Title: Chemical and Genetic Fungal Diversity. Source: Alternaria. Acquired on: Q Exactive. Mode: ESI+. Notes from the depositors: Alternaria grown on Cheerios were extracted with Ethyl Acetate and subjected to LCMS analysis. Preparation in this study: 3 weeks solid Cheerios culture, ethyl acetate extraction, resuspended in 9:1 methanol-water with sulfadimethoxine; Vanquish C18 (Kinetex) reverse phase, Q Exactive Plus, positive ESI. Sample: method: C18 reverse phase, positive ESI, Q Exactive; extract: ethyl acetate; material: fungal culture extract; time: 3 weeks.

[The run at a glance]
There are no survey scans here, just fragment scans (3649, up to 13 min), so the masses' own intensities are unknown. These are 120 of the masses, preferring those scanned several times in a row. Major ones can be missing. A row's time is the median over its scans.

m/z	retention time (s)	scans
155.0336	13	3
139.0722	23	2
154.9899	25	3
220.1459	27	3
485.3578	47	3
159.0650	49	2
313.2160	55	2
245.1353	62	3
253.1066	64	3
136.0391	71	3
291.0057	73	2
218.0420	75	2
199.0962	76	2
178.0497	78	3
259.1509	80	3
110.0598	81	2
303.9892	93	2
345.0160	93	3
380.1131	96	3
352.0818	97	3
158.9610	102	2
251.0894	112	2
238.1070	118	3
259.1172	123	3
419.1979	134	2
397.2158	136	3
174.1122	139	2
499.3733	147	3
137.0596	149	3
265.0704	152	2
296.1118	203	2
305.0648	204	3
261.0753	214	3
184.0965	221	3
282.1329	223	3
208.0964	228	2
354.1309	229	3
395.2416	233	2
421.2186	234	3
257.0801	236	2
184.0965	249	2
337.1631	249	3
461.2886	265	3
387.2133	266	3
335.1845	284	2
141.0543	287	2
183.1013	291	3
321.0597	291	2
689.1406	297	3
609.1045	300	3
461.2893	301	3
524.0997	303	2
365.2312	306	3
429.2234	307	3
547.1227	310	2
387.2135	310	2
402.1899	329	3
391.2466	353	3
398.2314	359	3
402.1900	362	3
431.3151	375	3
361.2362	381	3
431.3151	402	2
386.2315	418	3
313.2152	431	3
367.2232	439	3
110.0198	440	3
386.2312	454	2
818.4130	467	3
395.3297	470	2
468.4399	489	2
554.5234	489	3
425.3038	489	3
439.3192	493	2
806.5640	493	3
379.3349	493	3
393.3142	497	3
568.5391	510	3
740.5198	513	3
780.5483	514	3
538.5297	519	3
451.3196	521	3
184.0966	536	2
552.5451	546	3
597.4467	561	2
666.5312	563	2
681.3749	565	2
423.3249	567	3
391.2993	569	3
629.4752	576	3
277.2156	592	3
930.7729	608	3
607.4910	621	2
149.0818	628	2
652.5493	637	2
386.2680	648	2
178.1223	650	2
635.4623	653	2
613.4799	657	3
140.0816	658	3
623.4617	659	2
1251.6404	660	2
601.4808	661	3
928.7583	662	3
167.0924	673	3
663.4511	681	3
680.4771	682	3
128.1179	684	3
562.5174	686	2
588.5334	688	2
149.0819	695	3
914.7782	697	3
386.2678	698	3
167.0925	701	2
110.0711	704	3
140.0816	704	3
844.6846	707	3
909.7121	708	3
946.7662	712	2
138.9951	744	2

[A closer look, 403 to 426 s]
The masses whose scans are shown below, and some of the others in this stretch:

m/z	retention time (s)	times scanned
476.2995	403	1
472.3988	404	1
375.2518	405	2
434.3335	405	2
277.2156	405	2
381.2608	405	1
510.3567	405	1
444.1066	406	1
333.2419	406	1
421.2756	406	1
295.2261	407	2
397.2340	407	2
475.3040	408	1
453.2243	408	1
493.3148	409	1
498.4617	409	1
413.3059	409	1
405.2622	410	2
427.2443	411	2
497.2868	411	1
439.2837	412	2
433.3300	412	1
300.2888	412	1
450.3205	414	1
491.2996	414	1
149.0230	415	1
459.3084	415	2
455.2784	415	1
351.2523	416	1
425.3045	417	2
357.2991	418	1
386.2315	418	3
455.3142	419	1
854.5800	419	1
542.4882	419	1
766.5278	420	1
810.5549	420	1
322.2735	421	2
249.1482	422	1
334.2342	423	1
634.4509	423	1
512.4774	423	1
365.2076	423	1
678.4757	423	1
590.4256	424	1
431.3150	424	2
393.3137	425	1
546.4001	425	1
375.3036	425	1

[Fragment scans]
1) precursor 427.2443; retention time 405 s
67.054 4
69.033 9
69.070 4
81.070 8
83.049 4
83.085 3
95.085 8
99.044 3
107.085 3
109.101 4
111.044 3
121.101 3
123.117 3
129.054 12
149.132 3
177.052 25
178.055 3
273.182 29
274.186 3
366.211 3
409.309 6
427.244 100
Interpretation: Likely formula C24H36O5 ([M+Na]+, ion C24H36NaO5+). Estimated probability 0.95.
Peak formulas, by exact mass:
- 67.054: C5H7+
- 69.033: C4H5O+
- 69.070: C5H9+
- 81.070: C6H9+
- 83.049: C5H7O+
- 83.085: C6H11+
- 95.085: C7H11+
- 99.044: C5H7O2+
- 107.085: C8H11+
- 109.101: C8H13+
- 111.044: C6H7O2+
- 123.117: C9H15+
- 129.054: C6H9O3+
- 149.132: C11H17+
- 177.052: C8H10NaO3+
- 273.182: C16H26NaO2+
- 427.244: C24H36NaO5+ (precursor)

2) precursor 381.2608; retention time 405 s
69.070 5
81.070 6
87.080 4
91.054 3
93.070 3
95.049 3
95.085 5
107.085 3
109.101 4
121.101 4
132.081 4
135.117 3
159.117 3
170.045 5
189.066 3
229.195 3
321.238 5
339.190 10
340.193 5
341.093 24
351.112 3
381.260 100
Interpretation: By mass alone: 170.045 C7H8NO4+, 159.117 C12H15+, 135.117 C10H15+, 132.081 C9H10N+, 109.101 C8H13+, 107.085 C8H11+, 95.085 C7H11+, 95.049 C6H7O+, 93.070 C7H9+, 91.054 C7H7+, 87.080 C5H11O+, 81.070 C6H9+, 69.070 C5H9+. No formula scored well. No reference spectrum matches.

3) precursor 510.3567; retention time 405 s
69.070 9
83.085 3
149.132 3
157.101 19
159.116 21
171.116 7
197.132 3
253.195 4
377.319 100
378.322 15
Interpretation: Ion formula probably C32H48NO4+. Estimated probability 0.88.
Peak formulas, by exact mass:
- 69.070: C5H9+
- 157.101: C12H13+
- 159.116: C12H15+
- 171.116: C13H15+
- 377.319: C28H41+

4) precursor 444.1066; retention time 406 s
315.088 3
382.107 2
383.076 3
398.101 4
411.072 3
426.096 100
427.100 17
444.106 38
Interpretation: Likely formula C25H17NO7 ([M+H]+, ion C25H18NO7+). Estimated probability 0.74.
Peak formulas, by exact mass:
- 398.101: C24H16NO5+ (loss of CH2O2)
- 426.096: C25H16NO6+ (loss of H2O)
- 444.106: C25H18NO7+ (precursor)
Candidates for C25H17NO7 [M+H]+, with the chance of each:
- COc1ccc2c3c(n(-c4ccc(O)c(C(=O)O)c4)c(=O)c2c1OC)-c1ccccc1C3=O (0.35)
- not listed (0.65)

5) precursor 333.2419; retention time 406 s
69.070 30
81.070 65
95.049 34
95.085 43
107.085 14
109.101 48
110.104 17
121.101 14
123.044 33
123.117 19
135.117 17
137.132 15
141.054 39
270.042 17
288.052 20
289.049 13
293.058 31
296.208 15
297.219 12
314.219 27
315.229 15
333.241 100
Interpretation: Likely formula C21H32O3 ([M+H]+, ion C21H33O3+). Estimated probability 0.81.
Peak formulas, by exact mass:
- 69.070: C5H9+
- 81.070: C6H9+
- 95.049: C6H7O+
- 95.085: C7H11+
- 107.085: C8H11+
- 109.101: C8H13+
- 123.044: C7H7O2+
- 123.117: C9H15+
- 135.117: C10H15+
- 137.132: C10H17+
- 141.054: C7H9O3+
- 333.241: C21H33O3+ (precursor)
Candidates for C21H32O3 [M+H]+, with the chance of each:
- Methoxycoronarin D, C=C1CCC2C(C)(C)CCCC2(C)C1CC=C1CC(OC)OC1=O (0.38)
- C=C1CCC2C(C)(C)CCCC2(C)C1CC=C(C=O)CC(=O)OC (0.06)
- C=C1CCC2C(C)(C)CCCC2(C)C1CCC1=CC(OC)OC1=O (0.03)
- not listed (0.53)

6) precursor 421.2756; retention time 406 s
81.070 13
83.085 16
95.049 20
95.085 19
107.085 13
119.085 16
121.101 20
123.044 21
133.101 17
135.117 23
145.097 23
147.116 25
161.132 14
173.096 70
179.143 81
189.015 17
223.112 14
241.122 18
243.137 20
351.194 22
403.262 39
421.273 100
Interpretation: By mass alone: 161.132 C12H17+, 147.116 C11H15+, 145.097 C6H13N2O2+, 135.117 C10H15+, 133.101 C10H13+, 123.044 C7H7O2+, 119.085 C9H11+, 107.085 C8H11+, 95.085 C7H11+, 95.049 C6H7O+, 83.085 C6H11+, 81.070 C6H9+. No formula scored well. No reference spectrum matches.

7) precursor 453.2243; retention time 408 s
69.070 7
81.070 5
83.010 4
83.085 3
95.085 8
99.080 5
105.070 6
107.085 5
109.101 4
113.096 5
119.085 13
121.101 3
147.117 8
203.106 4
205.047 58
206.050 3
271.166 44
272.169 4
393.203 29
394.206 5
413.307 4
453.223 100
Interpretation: Mass differences fit C2H4O2 to 393.203. By mass alone: 147.117 C11H15+, 119.085 C9H11+, 113.096 C7H13O+, 109.101 C8H13+, 107.085 C8H11+, 105.070 C8H9+, 99.080 C6H11O+, 95.085 C7H11+, 83.085 C6H11+, 81.070 C6H9+, 69.070 C5H9+. No formula scored well. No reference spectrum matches.

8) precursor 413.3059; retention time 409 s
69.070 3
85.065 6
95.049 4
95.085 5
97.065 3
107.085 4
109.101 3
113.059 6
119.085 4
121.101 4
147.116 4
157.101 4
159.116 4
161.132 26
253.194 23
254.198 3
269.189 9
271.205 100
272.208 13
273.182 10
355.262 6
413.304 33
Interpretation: Likely formula C27H40O3 ([M+H]+, ion C27H41O3+). Estimated probability 0.78.
Peak formulas, by exact mass:
- 85.065: C5H9O+
- 95.085: C7H11+
- 113.059: C6H9O2+
- 119.085: C9H11+
- 157.101: C12H13+
- 161.132: C12H17+
- 253.194: C19H25+
- 269.189: C19H25O+
- 271.205: C19H27O+
- 355.262: C24H35O2+ (loss of C3H6O)
- 413.304: C27H41O3+ (precursor)

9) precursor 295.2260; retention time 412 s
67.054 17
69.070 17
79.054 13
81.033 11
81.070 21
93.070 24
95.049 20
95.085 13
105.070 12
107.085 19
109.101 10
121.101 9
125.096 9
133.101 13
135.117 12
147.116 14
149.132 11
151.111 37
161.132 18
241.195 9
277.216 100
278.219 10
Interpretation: Tentatively the lipid FA 18:3;O (C18H30O3, [M+H]+). Estimated probability 0.56.
Peak formulas, by exact mass:
- 67.054: C5H7+
- 69.070: C5H9+
- 79.054: C6H7+
- 81.033: C5H5O+
- 81.070: C6H9+
- 93.070: C7H9+
- 95.049: C6H7O+
- 95.085: C7H11+
- 105.070: C8H9+
- 107.085: C8H11+
- 109.101: C8H13+
- 125.096: C8H13O+
- 133.101: C10H13+
- 135.117: C10H15+
- 147.116: C11H15+
- 149.132: C11H17+
- 151.111: C10H15O+
- 161.132: C12H17+
- 241.195: C18H25+ (loss of 3 H2O)
- 277.216: C18H29O2+ (loss of H2O)

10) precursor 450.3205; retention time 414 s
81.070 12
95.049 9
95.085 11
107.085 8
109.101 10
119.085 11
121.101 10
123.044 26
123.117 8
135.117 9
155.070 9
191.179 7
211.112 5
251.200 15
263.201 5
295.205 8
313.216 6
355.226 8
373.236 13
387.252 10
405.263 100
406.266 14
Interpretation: Likely formula C26H40O5 ([M+NH4]+, ion C26H44NO5+). Estimated probability 0.95.
Peak formulas, by exact mass:
- 81.070: C6H9+
- 95.049: C6H7O+
- 95.085: C7H11+
- 107.085: C8H11+
- 109.101: C8H13+
- 119.085: C9H11+
- 123.044: C7H7O2+
- 123.117: C9H15+
- 135.117: C10H15+
- 155.070: C8H11O3+
- 191.179: C14H23+
- 211.112: C15H15O+
- 251.200: C16H27O2+
- 263.201: C17H27O2+
- 355.226: C23H31O3+
- 373.236: C23H33O4+
- 387.252: C24H35O4+
- 405.263: C24H37O5+ (loss of C2H7N)

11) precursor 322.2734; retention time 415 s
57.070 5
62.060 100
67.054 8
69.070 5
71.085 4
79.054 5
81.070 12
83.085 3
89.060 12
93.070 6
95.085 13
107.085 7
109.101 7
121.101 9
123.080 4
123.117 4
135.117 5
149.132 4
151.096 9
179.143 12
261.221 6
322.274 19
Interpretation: Tentatively the lipid NAE 18:3 (C20H35NO2, [M+H]+). Estimated probability 0.95.
Peak formulas, by exact mass:
- 57.070: C4H9+
- 62.060: C2H8NO+
- 67.054: C5H7+
- 69.070: C5H9+
- 71.085: C5H11+
- 79.054: C6H7+
- 81.070: C6H9+
- 93.070: C7H9+
- 95.085: C7H11+
- 107.085: C8H11+
- 109.101: C8H13+
- 135.117: C10H15+
- 179.143: C12H19O+
- 261.221: C18H29O+ (loss of C2H7NO)
- 322.274: C20H36NO2+ (precursor)

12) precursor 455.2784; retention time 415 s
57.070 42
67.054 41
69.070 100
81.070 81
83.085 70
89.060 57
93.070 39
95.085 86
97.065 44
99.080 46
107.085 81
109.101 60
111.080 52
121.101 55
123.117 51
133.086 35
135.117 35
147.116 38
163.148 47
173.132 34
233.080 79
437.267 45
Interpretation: By mass alone: 173.132 C13H17+, 163.148 C12H19+, 147.116 C11H15+, 135.117 C10H15+, 133.086 C6H13O3+, 123.117 C9H15+, 111.080 C7H11O+, 109.101 C8H13+, 107.085 C8H11+, 99.080 C6H11O+, 97.065 C6H9O+, 95.085 C7H11+, 93.070 C7H9+, 89.060 C4H9O2+, 83.085 C6H11+, 81.070 C6H9+, 69.070 C5H9+, 67.054 C5H7+, 57.070 C4H9+. No formula scored well. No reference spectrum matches.

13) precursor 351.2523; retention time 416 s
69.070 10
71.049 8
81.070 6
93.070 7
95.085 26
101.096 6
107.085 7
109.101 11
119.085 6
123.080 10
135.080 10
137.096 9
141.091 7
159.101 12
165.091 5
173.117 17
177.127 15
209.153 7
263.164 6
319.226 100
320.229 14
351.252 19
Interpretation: Likely formula C21H34O4 ([M+H]+, ion C21H35O4+). Estimated probability 0.81.
Peak formulas, by exact mass:
- 69.070: C5H9+
- 71.049: C4H7O+
- 81.070: C6H9+
- 93.070: C7H9+
- 95.085: C7H11+
- 101.096: C6H13O+
- 107.085: C8H11+
- 109.101: C8H13+
- 119.085: C9H11+
- 123.080: C8H11O+
- 135.080: C9H11O+
- 137.096: C9H13O+
- 141.091: C8H13O2+
- 159.101: C8H15O3+
- 165.091: C10H13O2+
- 173.117: C9H17O3+
- 177.127: C12H17O+
- 209.153: C13H21O2+
- 263.164: C16H23O3+ (loss of C5H12O)
- 319.226: C20H31O3+ (loss of CH4O)
- 351.252: C21H35O4+ (precursor)

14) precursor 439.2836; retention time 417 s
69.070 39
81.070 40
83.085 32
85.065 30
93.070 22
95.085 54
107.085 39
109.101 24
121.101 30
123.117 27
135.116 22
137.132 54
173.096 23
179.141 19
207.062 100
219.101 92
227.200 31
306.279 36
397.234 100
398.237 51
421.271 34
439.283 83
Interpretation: Likely formula C28H38O4 ([M+H]+, ion C28H39O4+). This scan alone may not settle the call. Estimated probability 0.78.
Peak formulas, by exact mass:
- 69.070: C5H9+
- 81.070: C6H9+
- 83.085: C6H11+
- 85.065: C5H9O+
- 93.070: C7H9+
- 95.085: C7H11+
- 107.085: C8H11+
- 109.101: C8H13+
- 123.117: C9H15+
- 135.116: C10H15+
- 137.132: C10H17+
- 173.096: C12H13O+
- 219.101: C13H15O3+
- 227.200: C14H27O2+
- 439.283: C28H39O4+ (precursor)

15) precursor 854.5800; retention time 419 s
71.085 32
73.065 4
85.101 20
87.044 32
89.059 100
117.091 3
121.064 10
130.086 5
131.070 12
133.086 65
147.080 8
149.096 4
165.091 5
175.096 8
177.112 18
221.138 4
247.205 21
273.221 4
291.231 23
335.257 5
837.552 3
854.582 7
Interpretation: Tentatively CCCCCCCCCc1ccc(OCCOCCOCCOCCOCCOCCOCCOCCOCCOCCOCCOCCOCCOCCO)cc1 or a related isomer (C43H80O15, [M+NH4]+). Estimated probability 0.52.
Peak formulas, by exact mass:
- 71.085: C5H11+
- 85.101: C6H13+
- 87.044: C4H7O2+
- 89.059: C4H9O2+
- 121.064: C8H9O+
- 131.070: C6H11O3+
- 133.086: C6H13O3+
- 147.080: C10H11O+
- 149.096: C10H13O+
- 165.091: C10H13O2+
- 175.096: C8H15O4+
- 177.112: C8H17O4+
- 247.205: C17H27O+
- 273.221: C19H29O+
- 291.231: C19H31O2+
- 335.257: C21H35O3+
- 854.582: C43H84NO15+ (precursor)
Candidates for C43H80O15 [M+NH4]+, with the chance of each:
- CCCCCCCCCc1ccc(OCCOCCOCCOCCOCCOCCOCCOCCOCCOCCOCCOCCOCCOCCO)cc1 (0.33)
- CCC(C)CCC(CC)c1ccc(OCCOCCOCCOCCOCCOCCOCCOCCOCCOCCOCCOCCOCCOCCO)cc1 (0.06)
- CCCCCCC(C)(C)c1ccc(OCCOCCOCCOCCOCCOCCOCCOCCOCCOCCOCCOCCOCCOCCO)cc1 (0.04)
- not listed (0.57)

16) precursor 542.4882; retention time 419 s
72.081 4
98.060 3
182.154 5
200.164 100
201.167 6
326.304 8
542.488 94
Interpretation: Ion formula probably C31H64N3O4+. Estimated probability 0.58.
Peak formulas, by exact mass:
- 182.154: C11H20NO+
- 200.164: C11H22NO2+
- 326.304: C20H40NO2+
- 542.488: C31H64N3O4+ (precursor)

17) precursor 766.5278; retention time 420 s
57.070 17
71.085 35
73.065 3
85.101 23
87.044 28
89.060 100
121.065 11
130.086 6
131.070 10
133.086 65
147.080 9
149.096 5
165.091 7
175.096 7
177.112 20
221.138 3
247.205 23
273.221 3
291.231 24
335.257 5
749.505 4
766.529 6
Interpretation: Tentatively CCCCCCCCCc1ccc(OCCOCCOCCOCCOCCOCCOCCOCCOCCOCCOCCOCCO)cc1 or a related isomer (C39H72O13, [M+NH4]+). Estimated probability 0.52.
Peak formulas, by exact mass:
- 57.070: C4H9+
- 71.085: C5H11+
- 85.101: C6H13+
- 87.044: C4H7O2+
- 89.060: C4H9O2+
- 121.065: C8H9O+
- 131.070: C6H11O3+
- 133.086: C6H13O3+
- 147.080: C10H11O+
- 149.096: C10H13O+
- 165.091: C10H13O2+
- 175.096: C8H15O4+
- 177.112: C8H17O4+
- 247.205: C17H27O+
- 291.231: C19H31O2+
- 335.257: C21H35O3+
- 766.529: C39H76NO13+ (precursor)
Candidates for C39H72O13 [M+NH4]+, with the chance of each:
- CCCCCCCCCc1ccc(OCCOCCOCCOCCOCCOCCOCCOCCOCCOCCOCCOCCO)cc1 (0.33)
- CCCCCCC(C)(C)c1ccc(OCCOCCOCCOCCOCCOCCOCCOCCOCCOCCOCCOCCO)cc1 (0.04)
- not listed (0.63)

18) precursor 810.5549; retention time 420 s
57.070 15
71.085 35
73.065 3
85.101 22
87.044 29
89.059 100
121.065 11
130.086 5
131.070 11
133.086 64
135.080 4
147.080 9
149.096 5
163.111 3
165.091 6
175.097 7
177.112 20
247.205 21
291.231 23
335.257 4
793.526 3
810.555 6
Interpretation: Tentatively CCCCCCCCCc1ccc(OCCOCCOCCOCCOCCOCCOCCOCCOCCOCCOCCOCCOCCO)cc1 or a related isomer (C41H76O14, [M+NH4]+). Estimated probability 0.52.
Peak formulas, by exact mass:
- 57.070: C4H9+
- 71.085: C5H11+
- 85.101: C6H13+
- 87.044: C4H7O2+
- 89.059: C4H9O2+
- 121.065: C8H9O+
- 131.070: C6H11O3+
- 133.086: C6H13O3+
- 135.080: C9H11O+
- 147.080: C10H11O+
- 149.096: C10H13O+
- 165.091: C10H13O2+
- 175.097: C8H15O4+
- 177.112: C8H17O4+
- 247.205: C17H27O+
- 291.231: C19H31O2+
- 335.257: C21H35O3+
- 810.555: C41H80NO14+ (precursor)
Candidates for C41H76O14 [M+NH4]+, with the chance of each:
- CCCCCCCCCc1ccc(OCCOCCOCCOCCOCCOCCOCCOCCOCCOCCOCCOCCOCCO)cc1 (0.23)
- CCCCCCC(C)(C)c1ccc(OCCOCCOCCOCCOCCOCCOCCOCCOCCOCCOCCOCCOCCO)cc1 (0.05)
- CCC(C)CCC(CC)c1ccc(OCCOCCOCCOCCOCCOCCOCCOCCOCCOCCOCCOCCOCCO)cc1 (0.05)
- CCCCCC(C)(CC)c1ccc(OCCOCCOCCOCCOCCOCCOCCOCCOCCOCCOCCOCCOCCO)cc1 (0.03)
- not listed (0.64)

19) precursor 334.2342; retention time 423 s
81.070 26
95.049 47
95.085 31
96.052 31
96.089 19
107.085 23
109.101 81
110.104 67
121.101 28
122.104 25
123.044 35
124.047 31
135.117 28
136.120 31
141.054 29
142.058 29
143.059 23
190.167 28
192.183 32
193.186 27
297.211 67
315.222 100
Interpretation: By mass alone: 141.054 C7H9O3+, 135.117 C10H15+, 123.044 C7H7O2+, 109.101 C8H13+, 107.085 C8H11+, 95.085 C7H11+, 95.049 C6H7O+, 81.070 C6H9+. No formula scored well. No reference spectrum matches.

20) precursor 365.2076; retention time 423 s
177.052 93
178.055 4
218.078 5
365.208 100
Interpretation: Likely formula C22H30O3 ([M+Na]+, ion C22H30NaO3+). Estimated probability 0.76.
Peak formulas, by exact mass:
- 177.052: C8H10NaO3+
- 365.208: C22H30NaO3+ (precursor)

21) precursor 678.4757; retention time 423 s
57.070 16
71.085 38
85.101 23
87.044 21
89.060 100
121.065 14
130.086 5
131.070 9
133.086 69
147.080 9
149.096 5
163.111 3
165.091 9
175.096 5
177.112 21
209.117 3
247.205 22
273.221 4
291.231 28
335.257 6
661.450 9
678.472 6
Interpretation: Tentatively CCCCCCCCCc1ccc(OCCOCCOCCOCCOCCOCCOCCOCCOCCOCCO)cc1 or a related isomer (C35H64O11, [M+NH4]+). Estimated probability 0.52.
Peak formulas, by exact mass:
- 57.070: C4H9+
- 71.085: C5H11+
- 85.101: C6H13+
- 87.044: C4H7O2+
- 89.060: C4H9O2+
- 121.065: C8H9O+
- 131.070: C6H11O3+
- 133.086: C6H13O3+
- 147.080: C10H11O+
- 149.096: C10H13O+
- 165.091: C10H13O2+
- 175.096: C8H15O4+
- 177.112: C8H17O4+
- 247.205: C17H27O+
- 291.231: C19H31O2+
- 335.257: C21H35O3+
- 661.450: C35H65O11+ (loss of NH3)
- 678.472: C35H68NO11+ (precursor)
Candidates for C35H64O11 [M+NH4]+, with the chance of each:
- CCCCCCCCCc1ccc(OCCOCCOCCOCCOCCOCCOCCOCCOCCOCCO)cc1 (0.18)
- CCCCCCC(C)(C)c1ccc(OCCOCCOCCOCCOCCOCCOCCOCCOCCOCCO)cc1 (0.14)
- CC(C)CC(C)CC(C)c1ccc(OCCOCCOCCOCCOCCOCCOCCOCCOCCOCCO)cc1 (0.06)
- not listed (0.62)

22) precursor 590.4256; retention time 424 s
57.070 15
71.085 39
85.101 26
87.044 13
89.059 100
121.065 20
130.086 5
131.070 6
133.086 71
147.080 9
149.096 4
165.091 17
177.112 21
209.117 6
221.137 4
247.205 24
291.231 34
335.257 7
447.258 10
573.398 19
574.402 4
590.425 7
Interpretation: Tentatively CCCCCCCCCc1ccc(OCCOCCOCCOCCOCCOCCOCCOCCO)cc1 or a related isomer (C31H56O9, [M+NH4]+). Estimated probability 0.52.
Peak formulas, by exact mass:
- 57.070: C4H9+
- 71.085: C5H11+
- 85.101: C6H13+
- 87.044: C4H7O2+
- 121.065: C8H9O+
- 131.070: C6H11O3+
- 147.080: C10H11O+
- 165.091: C10H13O2+
- 209.117: C12H17O3+
- 247.205: C17H27O+
- 291.231: C19H31O2+
- 447.258: C22H39O9+
- 573.398: C31H57O9+ (loss of NH3)
- 590.425: C31H60NO9+ (precursor)
Candidates for C31H56O9 [M+NH4]+, with the chance of each:
- CCCCCCCCCc1ccc(OCCOCCOCCOCCOCCOCCOCCOCCO)cc1 (0.30)
- CCCCCCC(C)(C)c1ccc(OCCOCCOCCOCCOCCOCCOCCOCCO)cc1 (0.20)
- not listed (0.50)

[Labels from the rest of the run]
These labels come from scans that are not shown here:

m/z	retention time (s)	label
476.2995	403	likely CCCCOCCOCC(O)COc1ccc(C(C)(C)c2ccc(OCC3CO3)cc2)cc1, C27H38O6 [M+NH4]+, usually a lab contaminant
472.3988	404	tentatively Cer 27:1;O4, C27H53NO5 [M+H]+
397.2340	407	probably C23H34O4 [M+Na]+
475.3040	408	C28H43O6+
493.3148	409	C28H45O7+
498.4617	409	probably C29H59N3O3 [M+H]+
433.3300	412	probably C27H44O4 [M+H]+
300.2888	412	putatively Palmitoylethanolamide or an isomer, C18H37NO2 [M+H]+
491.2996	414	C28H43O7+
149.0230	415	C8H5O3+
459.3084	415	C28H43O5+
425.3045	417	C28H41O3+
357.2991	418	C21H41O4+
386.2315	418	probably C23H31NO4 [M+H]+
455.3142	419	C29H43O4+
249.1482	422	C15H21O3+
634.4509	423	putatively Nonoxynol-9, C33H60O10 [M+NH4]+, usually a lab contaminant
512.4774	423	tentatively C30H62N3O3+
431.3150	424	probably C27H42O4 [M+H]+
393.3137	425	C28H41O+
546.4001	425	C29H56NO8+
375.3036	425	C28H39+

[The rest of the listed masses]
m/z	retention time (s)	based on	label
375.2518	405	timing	probably [M+H]+ of the molecule that gives 397.2340 (C23H34O4)
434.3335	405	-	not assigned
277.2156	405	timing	probably [M+H-H2O]+ of the molecule that gives 295.2261 (tentatively FA 18:3;O)
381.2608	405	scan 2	not assigned
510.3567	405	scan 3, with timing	tentatively C32H48NO4+, though it may just be [M+K]+ of the molecule that gives 472.3988 (tentatively Cer 27:1;O4)
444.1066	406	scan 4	probably C25H17NO7 [M+H]+
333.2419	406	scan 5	probably C21H32O3 [M+H]+
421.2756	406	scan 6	not assigned
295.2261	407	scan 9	tentatively FA 18:3;O, C18H30O3 [M+H]+
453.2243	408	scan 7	not assigned
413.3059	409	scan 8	probably C27H40O3 [M+H]+
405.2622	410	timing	probably [M+H]+ of the molecule that gives 427.2443 (C24H36O5)
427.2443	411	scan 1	probably C24H36O5 [M+Na]+
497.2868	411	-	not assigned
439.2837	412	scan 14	probably C28H38O4 [M+H]+
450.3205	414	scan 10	probably C26H40O5 [M+NH4]+
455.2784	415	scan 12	not assigned
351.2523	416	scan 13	probably C21H34O4 [M+H]+
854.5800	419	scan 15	tentatively CCCCCCCCCc1ccc(OCCOCCOCCOCCOCCOCCOCCOCCOCCOCCOCCOCCOCCOCCO)cc1 or an isomer, C43H80O15 [M+NH4]+, usually a lab contaminant
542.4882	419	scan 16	tentatively C31H64N3O4+
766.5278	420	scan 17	tentatively CCCCCCCCCc1ccc(OCCOCCOCCOCCOCCOCCOCCOCCOCCOCCOCCOCCO)cc1 or an isomer, C39H72O13 [M+NH4]+, usually a lab contaminant
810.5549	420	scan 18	tentatively CCCCCCCCCc1ccc(OCCOCCOCCOCCOCCOCCOCCOCCOCCOCCOCCOCCOCCO)cc1 or an isomer, C41H76O14 [M+NH4]+, usually a lab contaminant
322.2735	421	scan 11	tentatively NAE 18:3, C20H35NO2 [M+H]+
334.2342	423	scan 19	not assigned
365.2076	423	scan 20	probably C22H30O3 [M+Na]+
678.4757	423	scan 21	tentatively CCCCCCCCCc1ccc(OCCOCCOCCOCCOCCOCCOCCOCCOCCOCCO)cc1 or an isomer, C35H64O11 [M+NH4]+, usually a lab contaminant
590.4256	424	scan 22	tentatively CCCCCCCCCc1ccc(OCCOCCOCCOCCOCCOCCOCCOCCO)cc1 or an isomer, C31H56O9 [M+NH4]+, usually a lab contaminant

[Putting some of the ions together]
- At 407 s, 2 masses probably come from one molecule, tentatively FA 18:3;O (C18H30O3): 295.2261 [M+H]+ and 277.2156 [M+H-H2O]+.
- At 407 s, 2 masses probably come from one molecule, C23H34O4: 397.2340 [M+Na]+ and 375.2518 [M+H]+.
- At 411 s, 2 masses probably come from one molecule, C24H36O5: 427.2443 [M+Na]+ and 405.2622 [M+H]+.